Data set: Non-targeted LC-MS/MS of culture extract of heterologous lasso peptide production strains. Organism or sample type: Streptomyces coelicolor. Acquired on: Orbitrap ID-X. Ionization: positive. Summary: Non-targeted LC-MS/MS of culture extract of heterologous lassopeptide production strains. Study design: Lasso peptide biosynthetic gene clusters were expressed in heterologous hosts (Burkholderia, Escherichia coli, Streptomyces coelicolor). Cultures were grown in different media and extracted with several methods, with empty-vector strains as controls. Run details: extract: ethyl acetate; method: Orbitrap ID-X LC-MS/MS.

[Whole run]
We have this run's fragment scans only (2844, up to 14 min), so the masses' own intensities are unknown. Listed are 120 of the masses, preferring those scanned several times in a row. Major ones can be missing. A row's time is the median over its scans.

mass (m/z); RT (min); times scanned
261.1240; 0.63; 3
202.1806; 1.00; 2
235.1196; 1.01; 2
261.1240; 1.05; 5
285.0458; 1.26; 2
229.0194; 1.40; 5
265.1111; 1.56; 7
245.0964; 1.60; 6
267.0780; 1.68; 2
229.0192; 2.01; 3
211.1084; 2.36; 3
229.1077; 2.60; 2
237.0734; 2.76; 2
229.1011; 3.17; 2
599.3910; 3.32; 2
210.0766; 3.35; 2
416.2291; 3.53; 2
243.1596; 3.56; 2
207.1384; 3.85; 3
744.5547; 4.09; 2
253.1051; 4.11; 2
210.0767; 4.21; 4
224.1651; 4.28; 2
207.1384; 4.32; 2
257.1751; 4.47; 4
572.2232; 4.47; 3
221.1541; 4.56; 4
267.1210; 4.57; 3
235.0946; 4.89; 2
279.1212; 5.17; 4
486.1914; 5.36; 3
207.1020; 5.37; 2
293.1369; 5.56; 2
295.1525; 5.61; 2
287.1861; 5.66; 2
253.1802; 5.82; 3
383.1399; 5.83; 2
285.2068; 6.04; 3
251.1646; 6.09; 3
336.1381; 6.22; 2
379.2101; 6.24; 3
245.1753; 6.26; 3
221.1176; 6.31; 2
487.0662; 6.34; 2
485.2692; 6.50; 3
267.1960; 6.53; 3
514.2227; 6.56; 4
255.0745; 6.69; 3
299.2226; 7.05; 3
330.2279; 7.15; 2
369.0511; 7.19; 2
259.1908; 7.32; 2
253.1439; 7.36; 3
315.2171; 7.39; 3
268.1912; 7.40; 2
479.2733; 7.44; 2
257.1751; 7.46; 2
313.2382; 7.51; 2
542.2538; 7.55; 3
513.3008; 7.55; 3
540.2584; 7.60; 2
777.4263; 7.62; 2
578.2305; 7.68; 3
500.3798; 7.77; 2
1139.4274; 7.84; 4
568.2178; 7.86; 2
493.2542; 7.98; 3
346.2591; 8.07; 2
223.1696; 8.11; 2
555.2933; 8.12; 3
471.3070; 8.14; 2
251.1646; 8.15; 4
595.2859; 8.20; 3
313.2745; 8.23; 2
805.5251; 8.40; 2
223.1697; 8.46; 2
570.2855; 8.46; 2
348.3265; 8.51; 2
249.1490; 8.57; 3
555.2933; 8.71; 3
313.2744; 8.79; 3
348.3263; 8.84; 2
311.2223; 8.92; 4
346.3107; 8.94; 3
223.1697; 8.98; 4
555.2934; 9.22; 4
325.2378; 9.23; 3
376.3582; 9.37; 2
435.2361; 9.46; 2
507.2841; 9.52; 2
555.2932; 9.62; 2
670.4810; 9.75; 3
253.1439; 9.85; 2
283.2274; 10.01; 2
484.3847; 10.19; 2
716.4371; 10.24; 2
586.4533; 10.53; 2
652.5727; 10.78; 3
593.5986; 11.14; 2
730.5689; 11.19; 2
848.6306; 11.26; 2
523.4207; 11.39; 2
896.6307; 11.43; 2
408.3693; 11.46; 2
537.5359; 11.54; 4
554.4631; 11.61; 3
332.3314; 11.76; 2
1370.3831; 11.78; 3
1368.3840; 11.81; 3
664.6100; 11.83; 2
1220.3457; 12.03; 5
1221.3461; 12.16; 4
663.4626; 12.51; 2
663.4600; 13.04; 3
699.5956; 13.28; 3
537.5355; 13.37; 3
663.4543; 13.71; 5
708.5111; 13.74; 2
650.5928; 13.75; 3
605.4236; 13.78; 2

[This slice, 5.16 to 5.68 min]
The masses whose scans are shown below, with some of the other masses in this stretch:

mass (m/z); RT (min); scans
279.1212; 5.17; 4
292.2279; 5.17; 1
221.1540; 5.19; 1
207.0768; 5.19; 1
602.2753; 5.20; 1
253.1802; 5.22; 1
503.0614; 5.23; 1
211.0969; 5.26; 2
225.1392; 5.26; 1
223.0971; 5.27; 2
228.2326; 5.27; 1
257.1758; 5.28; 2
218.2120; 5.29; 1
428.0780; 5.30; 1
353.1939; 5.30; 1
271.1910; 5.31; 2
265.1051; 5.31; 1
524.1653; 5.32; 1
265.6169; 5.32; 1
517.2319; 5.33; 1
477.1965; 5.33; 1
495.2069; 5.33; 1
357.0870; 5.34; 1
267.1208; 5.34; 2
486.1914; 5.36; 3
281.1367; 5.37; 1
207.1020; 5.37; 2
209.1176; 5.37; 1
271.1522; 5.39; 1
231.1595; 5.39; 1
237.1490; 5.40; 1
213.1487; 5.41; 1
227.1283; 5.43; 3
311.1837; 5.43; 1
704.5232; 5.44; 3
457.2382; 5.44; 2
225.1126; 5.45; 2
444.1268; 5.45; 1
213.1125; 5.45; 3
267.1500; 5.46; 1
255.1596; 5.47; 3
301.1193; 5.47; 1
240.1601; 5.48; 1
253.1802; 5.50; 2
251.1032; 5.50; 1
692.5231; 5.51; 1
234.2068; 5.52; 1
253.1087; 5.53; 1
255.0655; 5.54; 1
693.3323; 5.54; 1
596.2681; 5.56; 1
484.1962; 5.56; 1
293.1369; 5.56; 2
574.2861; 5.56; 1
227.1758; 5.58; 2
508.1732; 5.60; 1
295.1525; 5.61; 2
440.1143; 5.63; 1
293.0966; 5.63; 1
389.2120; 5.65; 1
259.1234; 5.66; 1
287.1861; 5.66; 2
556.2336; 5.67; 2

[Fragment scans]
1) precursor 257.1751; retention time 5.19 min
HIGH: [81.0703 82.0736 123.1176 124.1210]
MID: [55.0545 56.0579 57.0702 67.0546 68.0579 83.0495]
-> Likely formula C14H24O4 ([M+H]+, ion C14H25O4+).
Assigned peaks:
123.1176: C9H15+ loss of C5H10O4
83.0495: C5H7O+ loss of C9H18O3
81.0703: C6H9+ loss of C8H16O4
67.0546: C5H7+ loss of C9H18O4
57.0702: C4H9+
55.0545: C4H7+

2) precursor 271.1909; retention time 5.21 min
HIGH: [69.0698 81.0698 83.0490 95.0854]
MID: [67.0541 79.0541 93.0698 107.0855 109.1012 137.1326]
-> Likely formula C15H26O4 ([M+H]+, ion C15H27O4+).
Assigned peaks:
137.1326: C10H17+ loss of C5H10O4
109.1012: C8H13+ loss of C7H14O4
107.0855: C8H11+ loss of C7H16O4
95.0854: C7H11+ loss of C8H16O4
93.0698: C7H9+ loss of C8H18O4
83.0490: C5H7O+ loss of C10H20O3
81.0698: C6H9+ loss of C9H18O4
79.0541: C6H7+ loss of C9H20O4
69.0698: C5H9+
67.0541: C5H7+

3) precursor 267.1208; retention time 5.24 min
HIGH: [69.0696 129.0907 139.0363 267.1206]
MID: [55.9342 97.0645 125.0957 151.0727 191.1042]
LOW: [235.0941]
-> Ion formula probably C12H20NaO5+.
Assigned peaks:
267.1206: C12H20NaO5+ precursor
235.0941: C11H16NaO4+ loss of CH4O
191.1042: C10H16NaO2+ loss of C2H4O3
151.0727: C7H12NaO2+ loss of C5H8O3
139.0363: C5H8NaO3+ loss of C7H12O2
129.0907: C7H13O2+ loss of C5H7NaO3
125.0957: C8H13O+ loss of C4H7NaO4
97.0645: C6H9O+ loss of C6H11NaO4
69.0696: C5H9+ loss of C7H11NaO5

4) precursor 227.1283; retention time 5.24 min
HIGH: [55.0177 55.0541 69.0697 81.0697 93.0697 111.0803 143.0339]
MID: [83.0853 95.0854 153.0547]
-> The ion is best explained as C12H19O4+.
Assigned peaks:
153.0547: C8H9O3+ loss of C4H10O
143.0339: C6H7O4+ loss of C6H12
111.0803: C7H11O+ loss of C5H8O3
95.0854: C7H11+ loss of C5H8O4
93.0697: C7H9+ loss of C5H10O4
83.0853: C6H11+ loss of C6H8O4
81.0697: C6H9+ loss of C6H10O4
69.0697: C5H9+ loss of C7H10O4
55.0541: C4H7+ loss of C8H12O4
55.0177: C3H3O+ loss of C9H16O3

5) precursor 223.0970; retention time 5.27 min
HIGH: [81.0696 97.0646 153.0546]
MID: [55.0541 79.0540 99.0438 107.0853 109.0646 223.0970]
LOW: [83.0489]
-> Ion formula C12H15O4+; adduct and structure open.
Assigned peaks:
223.0970: C12H15O4+ precursor
153.0546: C8H9O3+ loss of C4H6O
109.0646: C7H9O+ loss of C5H6O3
107.0853: C8H11+ loss of C4H4O4
99.0438: C5H7O2+ loss of C7H8O2
97.0646: C6H9O+ loss of C6H6O3
83.0489: C5H7O+ loss of C7H8O3
81.0696: C6H9+ loss of C6H6O4
79.0540: C6H7+ loss of C6H8O4
55.0541: C4H7+ loss of C8H8O4

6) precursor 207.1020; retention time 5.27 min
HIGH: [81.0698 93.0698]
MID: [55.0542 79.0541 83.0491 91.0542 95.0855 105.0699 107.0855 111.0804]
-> Level 3: related to the [M+H]+ ion of Jasmonic acid, CCC=CCC1C(=O)CCC1CC(=O)O, with -H4 (-4.0313 Da). Formula C12H14O3, [M+H]+. Most simply four fewer hydrogens (two more double bonds or rings), position undetermined. The link is tentative.
Assigned peaks:
107.0855: C8H11+ loss of C4H4O3
105.0699: C8H9+ loss of C4H6O3
95.0855: C7H11+ loss of C5H4O3
93.0698: C7H9+ loss of C5H6O3
91.0542: C7H7+ loss of C5H8O3
83.0491: C5H7O+ loss of C7H8O2
81.0698: C6H9+ loss of C6H6O3
79.0541: C6H7+ loss of C6H8O3
55.0542: C4H7+ loss of C8H8O3

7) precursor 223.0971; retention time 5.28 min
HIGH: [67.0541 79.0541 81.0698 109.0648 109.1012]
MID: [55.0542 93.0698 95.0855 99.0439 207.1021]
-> Likely formula C12H14O4 ([M+H]+, ion C12H15O4+).
Assigned peaks:
109.1012: C8H13+ loss of C4H2O4
109.0648: C7H9O+ loss of C5H6O3
99.0439: C5H7O2+ loss of C7H8O2
95.0855: C7H11+ loss of C5H4O4
93.0698: C7H9+ loss of C5H6O4
81.0698: C6H9+ loss of C6H6O4
79.0541: C6H7+ loss of C6H8O4
67.0541: C5H7+ loss of C7H8O4
55.0542: C4H7+ loss of C8H8O4

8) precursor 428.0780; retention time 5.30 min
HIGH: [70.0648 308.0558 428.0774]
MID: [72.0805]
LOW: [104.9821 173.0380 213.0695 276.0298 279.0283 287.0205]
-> Formula candidates: C24H14NO7+, score 0.52; C19H17F3NO5S+, score 0.08. If C24H14NO7+: fragments: 308.0558 C17H10NO5+, 213.0695 C17H9+, 104.9821 C2HO5+.

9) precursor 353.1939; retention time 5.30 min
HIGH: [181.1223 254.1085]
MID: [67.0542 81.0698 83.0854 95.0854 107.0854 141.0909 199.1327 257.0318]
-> By mass alone: 141.0909 C8H13O2+, 107.0854 C8H11+, 95.0854 C7H11+, 83.0854 C6H11+, 81.0698 C6H9+, 67.0542 C5H7+.

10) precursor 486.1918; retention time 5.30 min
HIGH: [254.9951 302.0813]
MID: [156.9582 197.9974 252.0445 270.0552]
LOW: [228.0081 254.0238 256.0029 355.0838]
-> Formula candidates: C21H32N3O8S+, score 0.28.

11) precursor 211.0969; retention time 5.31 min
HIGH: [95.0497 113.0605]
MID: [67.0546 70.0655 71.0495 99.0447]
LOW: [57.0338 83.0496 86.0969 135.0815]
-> By mass alone: 95.0497 C6H7O+, 83.0496 C5H7O+, 71.0495 C4H7O+, 70.0655 C4H8N+, 67.0546 C5H7+, 57.0338 C3H5O+. Possible markers: 70.0655 (proline immonium).

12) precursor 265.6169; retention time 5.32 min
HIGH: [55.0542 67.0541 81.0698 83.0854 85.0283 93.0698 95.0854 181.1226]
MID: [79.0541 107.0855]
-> By mass alone: 55.0542 C4H7+.

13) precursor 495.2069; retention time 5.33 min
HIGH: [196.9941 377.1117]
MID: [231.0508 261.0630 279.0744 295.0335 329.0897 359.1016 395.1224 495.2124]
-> No confident match or formula.

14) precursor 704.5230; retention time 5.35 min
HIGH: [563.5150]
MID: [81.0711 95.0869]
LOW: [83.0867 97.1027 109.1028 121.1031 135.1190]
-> Ion formula C38H75NO8P+; adduct and structure open. Likely class: Glycerophospholipids.
Assigned peaks:
563.5150: C33H72O4P+ loss of C5H3NO4

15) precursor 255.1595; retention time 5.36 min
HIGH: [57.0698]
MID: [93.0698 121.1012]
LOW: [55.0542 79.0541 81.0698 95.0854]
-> Likely formula C14H22O4 ([M+H]+, ion C14H23O4+).
Assigned peaks:
121.1012: C9H13+ loss of C5H10O4
95.0854: C7H11+ loss of C7H12O4
93.0698: C7H9+ loss of C7H14O4
81.0698: C6H9+ loss of C8H14O4
79.0541: C6H7+ loss of C8H16O4
57.0698: C4H9+ loss of C10H14O4
55.0542: C4H7+

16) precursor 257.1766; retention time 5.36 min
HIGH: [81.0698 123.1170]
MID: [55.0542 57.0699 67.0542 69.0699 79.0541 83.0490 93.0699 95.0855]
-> Likely formula C14H24O4 ([M+H]+, ion C14H25O4+).
Assigned peaks:
123.1170: C9H15+ loss of C5H10O4
95.0855: C7H11+ loss of C7H14O4
93.0699: C7H9+ loss of C7H16O4
83.0490: C5H7O+ loss of C9H18O3
81.0698: C6H9+ loss of C8H16O4
79.0541: C6H7+ loss of C8H18O4
69.0699: C5H9+ loss of C9H16O4
67.0542: C5H7+ loss of C9H18O4
57.0699: C4H9+
55.0542: C4H7+

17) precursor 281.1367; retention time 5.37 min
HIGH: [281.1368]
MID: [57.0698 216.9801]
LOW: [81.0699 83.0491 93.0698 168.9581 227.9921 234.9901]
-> Ion formula C13H22NaO5+; adduct and structure open. This ion alone may not settle the call.

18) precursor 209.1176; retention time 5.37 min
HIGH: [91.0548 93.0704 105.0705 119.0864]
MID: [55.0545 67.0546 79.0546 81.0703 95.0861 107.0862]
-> Ion formula C12H17O3+; adduct and structure open.
Assigned peaks:
119.0864: C9H11+ loss of C3H6O3
107.0862: C8H11+ loss of C4H6O3
105.0705: C8H9+ loss of C4H8O3
95.0861: C7H11+ loss of C5H6O3
93.0704: C7H9+ loss of C5H8O3
91.0548: C7H7+ loss of C5H10O3
81.0703: C6H9+ loss of C6H8O3
79.0546: C6H7+ loss of C6H10O3
67.0546: C5H7+ loss of C7H10O3
55.0545: C4H7+ loss of C8H10O3

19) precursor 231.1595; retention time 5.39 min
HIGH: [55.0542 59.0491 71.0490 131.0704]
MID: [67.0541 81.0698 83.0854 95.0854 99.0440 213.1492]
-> Likely formula C12H22O4 ([M+H]+, ion C12H23O4+).
Assigned peaks:
213.1492: C12H21O3+ loss of H2O
131.0704: C6H11O3+ loss of C6H12O
99.0440: C5H7O2+ loss of C7H16O2
95.0854: C7H11+ loss of C5H12O4
83.0854: C6H11+ loss of C6H12O4
81.0698: C6H9+ loss of C6H14O4
71.0490: C4H7O+ loss of C8H16O3
67.0541: C5H7+ loss of C7H16O4
59.0491: C3H7O+ loss of C9H16O3
55.0542: C4H7+ loss of C8H16O4

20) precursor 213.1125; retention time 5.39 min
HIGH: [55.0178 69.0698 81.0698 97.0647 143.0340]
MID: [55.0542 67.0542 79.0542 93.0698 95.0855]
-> Ion formula C11H17O4+; adduct and structure open.
Assigned peaks:
143.0340: C6H7O4+ loss of C5H10
97.0647: C6H9O+ loss of C5H8O3
95.0855: C7H11+ loss of C4H6O4
93.0698: C7H9+ loss of C4H8O4
81.0698: C6H9+ loss of C5H8O4
79.0542: C6H7+ loss of C5H10O4
69.0698: C5H9+ loss of C6H8O4
67.0542: C5H7+ loss of C6H10O4
55.0542: C4H7+ loss of C7H10O4
55.0178: C3H3O+ loss of C8H14O3

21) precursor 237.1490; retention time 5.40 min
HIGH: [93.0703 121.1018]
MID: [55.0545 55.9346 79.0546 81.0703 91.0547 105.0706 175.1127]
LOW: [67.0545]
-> Ion formula C14H21O3+; adduct and structure open.
Assigned peaks:
121.1018: C9H13+ loss of C5H8O3
105.0706: C8H9+ loss of C6H12O3
93.0703: C7H9+ loss of C7H12O3
91.0547: C7H7+ loss of C7H14O3
81.0703: C6H9+ loss of C8H12O3
79.0546: C6H7+ loss of C8H14O3
67.0545: C5H7+ loss of C9H14O3
55.0545: C4H7+ loss of C10H14O3

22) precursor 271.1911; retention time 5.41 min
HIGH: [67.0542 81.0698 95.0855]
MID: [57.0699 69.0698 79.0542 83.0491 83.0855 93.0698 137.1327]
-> Likely formula C15H26O4 ([M+H]+, ion C15H27O4+).
Assigned peaks:
137.1327: C10H17+ loss of C5H10O4
95.0855: C7H11+ loss of C8H16O4
93.0698: C7H9+ loss of C8H18O4
83.0855: C6H11+ loss of C9H16O4
83.0491: C5H7O+ loss of C10H20O3
81.0698: C6H9+ loss of C9H18O4
79.0542: C6H7+ loss of C9H20O4
69.0698: C5H9+
67.0542: C5H7+
57.0699: C4H9+

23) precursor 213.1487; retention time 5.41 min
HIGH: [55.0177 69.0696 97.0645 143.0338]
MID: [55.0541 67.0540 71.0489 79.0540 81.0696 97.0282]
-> Ion formula C12H21O3+; adduct and structure open.
Assigned peaks:
97.0645: C6H9O+ loss of C6H12O2
97.0282: C5H5O2+ loss of C7H16O
81.0696: C6H9+ loss of C6H12O3
79.0540: C6H7+ loss of C6H14O3
71.0489: C4H7O+ loss of C8H14O2
69.0696: C5H9+ loss of C7H12O3
67.0540: C5H7+ loss of C7H14O3
55.0541: C4H7+ loss of C8H14O3
55.0177: C3H3O+ loss of C9H18O2

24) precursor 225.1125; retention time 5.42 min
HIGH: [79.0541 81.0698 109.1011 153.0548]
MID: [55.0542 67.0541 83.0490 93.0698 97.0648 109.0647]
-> Likely formula C12H16O4 ([M+H]+, ion C12H17O4+).
Assigned peaks:
153.0548: C8H9O3+ loss of C4H8O
109.1011: C8H13+ loss of C4H4O4
109.0647: C7H9O+ loss of C5H8O3
97.0648: C6H9O+ loss of C6H8O3
93.0698: C7H9+ loss of C5H8O4
83.0490: C5H7O+ loss of C7H10O3
81.0698: C6H9+ loss of C6H8O4
79.0541: C6H7+ loss of C6H10O4
67.0541: C5H7+ loss of C7H10O4
55.0542: C4H7+ loss of C8H10O4

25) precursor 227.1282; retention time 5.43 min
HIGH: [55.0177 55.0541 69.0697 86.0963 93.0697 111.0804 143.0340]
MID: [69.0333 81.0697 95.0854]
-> Mass differences fit C5H8O4 to 95.0854, C6H10O4 to 81.0697. By mass alone: 143.0340 C6H7O4+, 111.0804 C7H11O+, 95.0854 C7H11+, 93.0697 C7H9+, 86.0963 C5H12N+, 81.0697 C6H9+, 69.0697 C5H9+, 69.0333 C4H5O+, 55.0541 C4H7+, 55.0177 C3H3O+. Possible markers: 86.0963 (leucine or isoleucine immonium).

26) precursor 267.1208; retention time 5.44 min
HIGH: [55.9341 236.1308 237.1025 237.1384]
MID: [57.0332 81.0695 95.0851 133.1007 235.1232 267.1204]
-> Ion formula probably C12H20NaO5+. This spectrum alone may not be enough to confirm it. Much of the strong signal is not assigned to this ion.

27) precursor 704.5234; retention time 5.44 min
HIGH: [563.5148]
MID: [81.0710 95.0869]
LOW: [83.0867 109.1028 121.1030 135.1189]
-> Ion formula C38H75NO8P+; adduct and structure open. Likely class: Glycerophospholipids.
Assigned peaks:
563.5148: C33H72O4P+ loss of C5H3NO4

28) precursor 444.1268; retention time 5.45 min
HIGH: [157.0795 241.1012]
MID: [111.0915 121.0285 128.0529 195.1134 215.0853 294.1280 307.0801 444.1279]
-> Formula candidates: C21H23ClN5O2S+, score 0.10. By mass alone: 111.0915 C6H11N2+.

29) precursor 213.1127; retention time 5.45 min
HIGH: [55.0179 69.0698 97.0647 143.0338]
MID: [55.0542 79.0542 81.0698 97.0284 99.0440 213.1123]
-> Ion formula C11H17O4+; adduct and structure open.
Assigned peaks:
213.1123: C11H17O4+ precursor
143.0338: C6H7O4+ loss of C5H10
99.0440: C5H7O2+ loss of C6H10O2
97.0647: C6H9O+ loss of C5H8O3
97.0284: C5H5O2+ loss of C6H12O2
81.0698: C6H9+ loss of C5H8O4
79.0542: C6H7+ loss of C5H10O4
69.0698: C5H9+ loss of C6H8O4
55.0542: C4H7+ loss of C7H10O4
55.0179: C3H3O+ loss of C8H14O3

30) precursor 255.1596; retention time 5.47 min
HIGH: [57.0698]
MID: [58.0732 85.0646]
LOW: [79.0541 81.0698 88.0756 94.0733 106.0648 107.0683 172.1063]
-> Ion formula probably C14H23O4+.
Assigned peaks:
85.0646: C5H9O+ loss of C9H14O3
81.0698: C6H9+ loss of C8H14O4
79.0541: C6H7+ loss of C8H16O4
57.0698: C4H9+ loss of C10H14O4
Candidates for C14H22O4 [M+H]+, with the chance of each:
5,6-dihydroxy-2,2,9,9-tetramethyldeca-4,6-diene-3,8-dione, CC(C)(C)C(=O)C=C(O)C(O)=CC(=O)C(C)(C)C (17%)
none of these (83%)

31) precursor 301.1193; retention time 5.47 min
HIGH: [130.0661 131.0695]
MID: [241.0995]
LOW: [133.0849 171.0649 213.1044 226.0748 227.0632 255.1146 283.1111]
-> Likely formula C16H16N2O4 ([M+H]+, ion C16H17N2O4+).

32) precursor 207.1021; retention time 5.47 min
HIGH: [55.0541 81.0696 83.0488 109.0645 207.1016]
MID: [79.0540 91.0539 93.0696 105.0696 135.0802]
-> Appears at about the same time as scan 24, and together they fit one molecule, C12H16O4, as [M+H]+ there and [M+H-H2O]+ here. So this ion is probably C12H15O3+.
Assigned peaks:
207.1016: C12H15O3+ precursor
135.0802: C9H11O+ loss of C3H4O2
109.0645: C7H9O+ loss of C5H6O2
105.0696: C8H9+ loss of C4H6O3
93.0696: C7H9+ loss of C5H6O3
91.0539: C7H7+ loss of C5H8O3
83.0488: C5H7O+ loss of C7H8O2
81.0696: C6H9+ loss of C6H6O3
79.0540: C6H7+ loss of C6H8O3
55.0541: C4H7+ loss of C8H8O3

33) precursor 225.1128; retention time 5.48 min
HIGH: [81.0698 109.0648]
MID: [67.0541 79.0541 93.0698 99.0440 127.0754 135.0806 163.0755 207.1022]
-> Likely formula C12H16O4 ([M+H]+, ion C12H17O4+).
Assigned peaks:
207.1022: C12H15O3+ loss of H2O
163.0755: C10H11O2+ loss of C2H6O2
135.0806: C9H11O+ loss of C3H6O3
127.0754: C7H11O2+ loss of C5H6O2
109.0648: C7H9O+ loss of C5H8O3
99.0440: C5H7O2+ loss of C7H10O2
93.0698: C7H9+ loss of C5H8O4
81.0698: C6H9+ loss of C6H8O4
79.0541: C6H7+ loss of C6H10O4
67.0541: C5H7+ loss of C7H10O4

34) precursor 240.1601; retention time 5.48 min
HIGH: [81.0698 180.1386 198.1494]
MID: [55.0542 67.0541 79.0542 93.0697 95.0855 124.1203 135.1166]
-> Ion formula C13H22NO3+; adduct and structure open.
Assigned peaks:
198.1494: C11H20NO2+ loss of C2H2O
180.1386: C11H18NO+ loss of C2H4O2
135.1166: C10H15+ loss of C3H7NO3
95.0855: C7H11+ loss of C6H11NO3
93.0697: C7H9+ loss of C6H13NO3
81.0698: C6H9+ loss of C7H13NO3
79.0542: C6H7+ loss of C7H15NO3
67.0541: C5H7+ loss of C8H15NO3
55.0542: C4H7+ loss of C9H15NO3

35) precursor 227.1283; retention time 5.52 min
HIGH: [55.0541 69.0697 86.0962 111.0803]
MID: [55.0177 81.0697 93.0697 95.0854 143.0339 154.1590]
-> Mass differences fit C5H8O4 to 95.0854, C6H10O4 to 81.0697. By mass alone: 143.0339 C6H7O4+, 111.0803 C7H11O+, 95.0854 C7H11+, 93.0697 C7H9+, 86.0962 C5H12N+, 81.0697 C6H9+, 69.0697 C5H9+, 55.0541 C4H7+, 55.0177 C3H3O+. Possible markers: 86.0962 (leucine or isoleucine immonium).

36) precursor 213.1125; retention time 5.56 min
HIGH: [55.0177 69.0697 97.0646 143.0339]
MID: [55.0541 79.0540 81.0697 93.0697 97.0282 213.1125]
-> Ion formula C11H17O4+; adduct and structure open.
Assigned peaks:
213.1125: C11H17O4+ precursor
143.0339: C6H7O4+ loss of C5H10
97.0646: C6H9O+ loss of C5H8O3
97.0282: C5H5O2+ loss of C6H12O2
93.0697: C7H9+ loss of C4H8O4
81.0697: C6H9+ loss of C5H8O4
79.0540: C6H7+ loss of C5H10O4
69.0697: C5H9+ loss of C6H8O4
55.0541: C4H7+ loss of C7H10O4
55.0177: C3H3O+ loss of C8H14O3

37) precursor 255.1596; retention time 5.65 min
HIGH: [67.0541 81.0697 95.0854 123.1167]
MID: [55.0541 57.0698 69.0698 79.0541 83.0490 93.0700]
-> Ion formula C14H23O4+; adduct and structure open.
Assigned peaks:
123.1167: C9H15+ loss of C5H8O4
95.0854: C7H11+ loss of C7H12O4
93.0700: C7H9+ loss of C7H14O4
83.0490: C5H7O+ loss of C9H16O3
81.0697: C6H9+ loss of C8H14O4
79.0541: C6H7+ loss of C8H16O4
69.0698: C5H9+ loss of C9H14O4
67.0541: C5H7+ loss of C9H16O4
57.0698: C4H9+ loss of C10H14O4
55.0541: C4H7+

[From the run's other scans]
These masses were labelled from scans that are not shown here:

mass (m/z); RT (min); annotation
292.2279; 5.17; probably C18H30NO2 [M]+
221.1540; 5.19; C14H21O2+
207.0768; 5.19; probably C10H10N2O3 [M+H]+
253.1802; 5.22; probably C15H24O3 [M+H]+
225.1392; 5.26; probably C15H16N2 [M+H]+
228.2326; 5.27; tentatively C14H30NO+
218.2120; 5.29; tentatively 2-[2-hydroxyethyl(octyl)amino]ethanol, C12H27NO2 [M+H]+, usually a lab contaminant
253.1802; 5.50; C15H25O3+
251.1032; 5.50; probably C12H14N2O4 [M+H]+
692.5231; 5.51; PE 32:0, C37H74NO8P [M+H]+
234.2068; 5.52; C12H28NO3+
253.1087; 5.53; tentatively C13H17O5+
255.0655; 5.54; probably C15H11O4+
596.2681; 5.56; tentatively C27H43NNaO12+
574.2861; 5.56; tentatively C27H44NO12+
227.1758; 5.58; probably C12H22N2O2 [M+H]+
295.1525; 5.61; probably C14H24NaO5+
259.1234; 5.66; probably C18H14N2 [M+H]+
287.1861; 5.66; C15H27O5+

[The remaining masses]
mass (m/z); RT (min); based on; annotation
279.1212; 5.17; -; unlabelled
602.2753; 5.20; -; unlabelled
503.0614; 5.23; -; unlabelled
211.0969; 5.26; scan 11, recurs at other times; unlabelled (perhaps background, or a peak's tail)
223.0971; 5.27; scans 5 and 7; probably C12H14O4 [M+H]+
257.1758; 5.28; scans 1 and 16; probably C14H24O4 [M+H]+
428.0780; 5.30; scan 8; unlabelled
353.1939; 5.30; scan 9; unlabelled
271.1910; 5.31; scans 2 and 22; probably C15H26O4 [M+H]+
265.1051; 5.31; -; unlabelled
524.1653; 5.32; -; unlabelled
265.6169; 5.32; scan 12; unlabelled
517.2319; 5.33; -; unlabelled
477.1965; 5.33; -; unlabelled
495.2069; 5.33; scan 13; unlabelled
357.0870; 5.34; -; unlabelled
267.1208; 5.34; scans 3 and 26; tentatively C12H20NaO5+
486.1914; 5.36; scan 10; unlabelled
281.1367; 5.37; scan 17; probably C13H22NaO5+
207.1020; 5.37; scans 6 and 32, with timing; probably [M+H-H2O]+ of the molecule that gives 225.1126 (C12H16O4)
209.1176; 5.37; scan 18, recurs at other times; C12H17O3+ (perhaps background, or a peak's tail)
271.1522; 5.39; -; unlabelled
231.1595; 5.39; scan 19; probably C12H22O4 [M+H]+
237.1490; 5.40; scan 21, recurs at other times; C14H21O3+ (perhaps background, or a peak's tail)
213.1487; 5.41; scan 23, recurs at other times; C12H21O3+ (perhaps background, or a peak's tail)
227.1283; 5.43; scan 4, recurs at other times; C12H19O4+ (perhaps background, or a peak's tail)
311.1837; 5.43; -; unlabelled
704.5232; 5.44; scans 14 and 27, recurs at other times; C38H75NO8P+ (perhaps background, or a peak's tail)
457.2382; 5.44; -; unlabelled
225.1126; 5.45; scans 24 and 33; probably C12H16O4 [M+H]+
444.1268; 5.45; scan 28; unlabelled
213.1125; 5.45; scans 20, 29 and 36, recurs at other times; C11H17O4+ (perhaps background, or a peak's tail)
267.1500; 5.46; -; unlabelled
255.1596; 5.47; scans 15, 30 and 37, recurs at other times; probably C14H22O4 [M+H]+ (perhaps background, or a peak's tail)
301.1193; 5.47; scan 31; probably C16H16N2O4 [M+H]+
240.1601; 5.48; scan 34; C13H22NO3+
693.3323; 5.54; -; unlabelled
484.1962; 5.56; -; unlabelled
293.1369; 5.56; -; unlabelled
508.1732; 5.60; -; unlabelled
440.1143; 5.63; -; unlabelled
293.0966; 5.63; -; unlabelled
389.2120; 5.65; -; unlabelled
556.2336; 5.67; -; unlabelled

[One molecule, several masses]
- At 5.45 min, 2 masses probably come from one molecule, C12H16O4: 225.1126 [M+H]+ and 207.1020 [M+H-H2O]+.